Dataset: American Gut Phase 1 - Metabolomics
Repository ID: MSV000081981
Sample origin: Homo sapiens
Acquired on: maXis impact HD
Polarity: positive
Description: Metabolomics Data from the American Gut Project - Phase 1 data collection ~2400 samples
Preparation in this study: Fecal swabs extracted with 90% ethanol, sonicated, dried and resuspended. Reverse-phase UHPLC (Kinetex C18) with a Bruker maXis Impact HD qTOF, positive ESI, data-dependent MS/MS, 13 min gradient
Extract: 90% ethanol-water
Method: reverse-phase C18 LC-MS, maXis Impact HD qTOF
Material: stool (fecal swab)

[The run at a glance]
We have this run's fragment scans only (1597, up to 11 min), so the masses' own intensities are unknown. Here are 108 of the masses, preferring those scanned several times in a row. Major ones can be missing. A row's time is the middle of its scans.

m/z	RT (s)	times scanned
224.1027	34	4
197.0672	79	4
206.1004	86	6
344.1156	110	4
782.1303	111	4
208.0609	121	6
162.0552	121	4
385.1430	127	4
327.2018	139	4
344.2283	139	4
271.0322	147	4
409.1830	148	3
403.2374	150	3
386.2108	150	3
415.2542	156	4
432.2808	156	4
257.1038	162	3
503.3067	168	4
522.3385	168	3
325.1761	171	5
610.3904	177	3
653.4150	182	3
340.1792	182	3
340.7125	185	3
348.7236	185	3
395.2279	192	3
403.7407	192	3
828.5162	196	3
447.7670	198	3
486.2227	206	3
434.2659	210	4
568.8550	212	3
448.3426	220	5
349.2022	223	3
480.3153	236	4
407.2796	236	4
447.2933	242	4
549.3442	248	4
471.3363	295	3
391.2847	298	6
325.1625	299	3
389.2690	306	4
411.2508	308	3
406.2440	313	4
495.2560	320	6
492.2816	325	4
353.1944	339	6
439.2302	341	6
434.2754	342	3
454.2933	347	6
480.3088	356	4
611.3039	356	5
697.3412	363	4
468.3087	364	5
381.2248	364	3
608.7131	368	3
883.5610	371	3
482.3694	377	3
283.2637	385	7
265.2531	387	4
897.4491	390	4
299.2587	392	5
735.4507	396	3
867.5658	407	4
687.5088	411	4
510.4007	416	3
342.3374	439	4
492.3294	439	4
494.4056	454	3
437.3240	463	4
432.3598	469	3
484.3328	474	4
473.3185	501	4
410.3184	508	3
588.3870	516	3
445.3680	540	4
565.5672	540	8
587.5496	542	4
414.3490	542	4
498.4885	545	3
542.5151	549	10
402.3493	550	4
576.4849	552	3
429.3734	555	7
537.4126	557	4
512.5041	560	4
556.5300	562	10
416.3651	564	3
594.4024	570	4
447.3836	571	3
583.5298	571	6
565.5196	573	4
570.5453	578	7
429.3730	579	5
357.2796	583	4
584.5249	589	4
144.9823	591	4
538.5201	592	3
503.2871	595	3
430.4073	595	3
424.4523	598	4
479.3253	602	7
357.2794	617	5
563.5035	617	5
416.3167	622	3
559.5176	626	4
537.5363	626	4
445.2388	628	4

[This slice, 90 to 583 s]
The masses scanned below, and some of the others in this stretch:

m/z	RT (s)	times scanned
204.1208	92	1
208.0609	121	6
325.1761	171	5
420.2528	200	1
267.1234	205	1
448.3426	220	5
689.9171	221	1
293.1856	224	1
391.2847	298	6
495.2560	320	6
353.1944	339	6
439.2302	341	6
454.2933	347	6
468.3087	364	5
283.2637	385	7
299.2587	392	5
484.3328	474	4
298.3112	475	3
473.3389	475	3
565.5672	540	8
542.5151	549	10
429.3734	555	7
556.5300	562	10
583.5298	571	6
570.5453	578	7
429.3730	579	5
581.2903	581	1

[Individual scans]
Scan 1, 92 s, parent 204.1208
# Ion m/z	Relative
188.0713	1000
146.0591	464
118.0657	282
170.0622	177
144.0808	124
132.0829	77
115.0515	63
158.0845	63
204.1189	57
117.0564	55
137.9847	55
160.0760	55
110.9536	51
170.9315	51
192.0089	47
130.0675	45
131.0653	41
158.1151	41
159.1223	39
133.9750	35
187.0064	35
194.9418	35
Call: Unknown.

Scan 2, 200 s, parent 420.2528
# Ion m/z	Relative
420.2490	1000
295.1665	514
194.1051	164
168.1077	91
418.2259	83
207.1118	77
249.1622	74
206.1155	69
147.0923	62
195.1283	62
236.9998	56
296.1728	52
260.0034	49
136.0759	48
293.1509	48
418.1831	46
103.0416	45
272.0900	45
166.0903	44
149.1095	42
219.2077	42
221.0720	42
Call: Fragments with one fitting formula: 136.0759 C8H10NO+.

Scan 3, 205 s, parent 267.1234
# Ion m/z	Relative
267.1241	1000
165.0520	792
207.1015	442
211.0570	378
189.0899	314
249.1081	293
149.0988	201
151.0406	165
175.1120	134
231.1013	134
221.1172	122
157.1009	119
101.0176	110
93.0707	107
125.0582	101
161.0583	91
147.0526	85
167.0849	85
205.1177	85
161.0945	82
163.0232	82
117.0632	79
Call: Neutral losses: 2 H2O to 231.1013, CH2O2 to 221.1172, C2H4O2 to 207.1015. Fragments with one fitting formula: 157.1009 C12H13+, 93.0707 C7H9+.

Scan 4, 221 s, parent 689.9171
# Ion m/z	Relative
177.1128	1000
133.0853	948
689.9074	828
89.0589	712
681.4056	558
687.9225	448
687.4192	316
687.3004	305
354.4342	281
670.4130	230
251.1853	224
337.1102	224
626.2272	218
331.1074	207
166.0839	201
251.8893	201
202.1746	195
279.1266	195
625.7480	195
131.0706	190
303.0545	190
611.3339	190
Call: Fragments with one fitting formula: 131.0706 C6H11O3+, 89.0589 C4H9O2+. Commonly read as 89.0589 (polyethylene glycol unit), though other structures fit.

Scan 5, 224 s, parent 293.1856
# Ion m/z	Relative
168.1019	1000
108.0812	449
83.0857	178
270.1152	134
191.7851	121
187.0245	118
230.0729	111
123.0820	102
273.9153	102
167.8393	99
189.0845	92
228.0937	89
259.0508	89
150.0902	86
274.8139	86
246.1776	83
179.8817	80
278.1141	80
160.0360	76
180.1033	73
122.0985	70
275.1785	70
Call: Ion C16H25N2O3+, likely [M+H]+ of C16H24N2O3; structure open.
Annotated peaks:
- 83.0857 C6H11+
- 108.0812 C7H10N+
- 150.0902 C9H12NO+
- 168.1019 C9H14NO2+

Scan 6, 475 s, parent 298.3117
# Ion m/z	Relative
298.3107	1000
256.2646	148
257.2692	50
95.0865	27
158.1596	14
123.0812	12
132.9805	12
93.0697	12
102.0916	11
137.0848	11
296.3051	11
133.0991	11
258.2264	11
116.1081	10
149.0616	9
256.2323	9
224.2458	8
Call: Ion C19H40NO+, likely [M+H]+ of C19H39NO; structure open. This scan alone may not settle the call.
Annotated peaks:
- 93.0697 C7H9+
- 102.0916 C5H12NO+
- 256.2646 C16H34NO+
- 298.3107 C19H40NO+ precursor
Candidates for C19H39NO [M+H]+, with the chance of each:
- Hexadecanoic acid propylamide, CCCCCCCCCCCCCCCC(=O)NCCC (32%)
- Palmitoylisopropylamide, CCCCCCCCCCCCCCCC(=O)NC(C)C (3%)
- other (65%)

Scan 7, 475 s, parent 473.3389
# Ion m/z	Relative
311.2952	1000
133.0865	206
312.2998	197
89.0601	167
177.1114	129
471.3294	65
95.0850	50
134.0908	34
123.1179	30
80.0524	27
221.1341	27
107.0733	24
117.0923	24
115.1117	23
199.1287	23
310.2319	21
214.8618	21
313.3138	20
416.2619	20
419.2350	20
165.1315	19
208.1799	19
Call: [M+Na]+ of C31H46O2; a weak lead is Phylloquinone, CC(=CCC1=C(C)C(=O)c2ccccc2C1=O)CCCC(C)CCCC(C)CCCC(C)C or something close to it. This scan alone may not settle the call.
Annotated peaks:
- 95.0850 C7H11+
- 311.2952 C20H39O2+

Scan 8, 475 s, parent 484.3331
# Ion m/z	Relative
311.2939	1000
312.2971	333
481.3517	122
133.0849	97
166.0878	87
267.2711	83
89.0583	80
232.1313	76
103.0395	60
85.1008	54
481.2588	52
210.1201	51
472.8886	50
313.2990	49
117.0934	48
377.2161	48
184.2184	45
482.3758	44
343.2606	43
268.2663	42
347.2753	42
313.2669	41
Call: Fragments with one fitting formula: 103.0395 C4H7O3+, 85.1008 C6H13+.

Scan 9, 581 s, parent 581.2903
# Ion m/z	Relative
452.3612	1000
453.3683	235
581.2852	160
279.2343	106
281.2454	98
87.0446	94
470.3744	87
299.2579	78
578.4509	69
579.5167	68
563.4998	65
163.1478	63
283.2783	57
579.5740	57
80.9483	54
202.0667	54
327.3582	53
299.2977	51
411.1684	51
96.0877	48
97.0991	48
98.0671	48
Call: Fragments with one fitting formula: 163.1478 C12H19+, 87.0446 C4H7O2+.

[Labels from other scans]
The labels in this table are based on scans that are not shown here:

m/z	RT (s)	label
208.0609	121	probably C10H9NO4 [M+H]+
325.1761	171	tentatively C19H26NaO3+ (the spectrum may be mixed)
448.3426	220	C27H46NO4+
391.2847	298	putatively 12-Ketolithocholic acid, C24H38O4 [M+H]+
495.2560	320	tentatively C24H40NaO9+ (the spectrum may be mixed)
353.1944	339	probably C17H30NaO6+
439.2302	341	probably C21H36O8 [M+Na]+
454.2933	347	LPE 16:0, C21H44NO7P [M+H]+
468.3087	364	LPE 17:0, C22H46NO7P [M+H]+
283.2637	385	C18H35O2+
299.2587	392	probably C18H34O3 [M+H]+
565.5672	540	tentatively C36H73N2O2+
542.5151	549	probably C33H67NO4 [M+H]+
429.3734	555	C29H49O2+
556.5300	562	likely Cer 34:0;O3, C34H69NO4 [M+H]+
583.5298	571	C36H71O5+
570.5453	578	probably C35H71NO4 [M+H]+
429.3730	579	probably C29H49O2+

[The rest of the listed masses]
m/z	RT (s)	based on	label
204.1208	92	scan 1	unlabelled
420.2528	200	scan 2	unlabelled
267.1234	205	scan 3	unlabelled
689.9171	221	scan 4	unlabelled
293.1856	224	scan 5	probably C16H24N2O3 [M+H]+
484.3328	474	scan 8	unlabelled
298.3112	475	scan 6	probably C19H39NO [M+H]+
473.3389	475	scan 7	tentatively Phylloquinone or an isomer, C31H46O2 [M+Na]+
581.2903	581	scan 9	unlabelled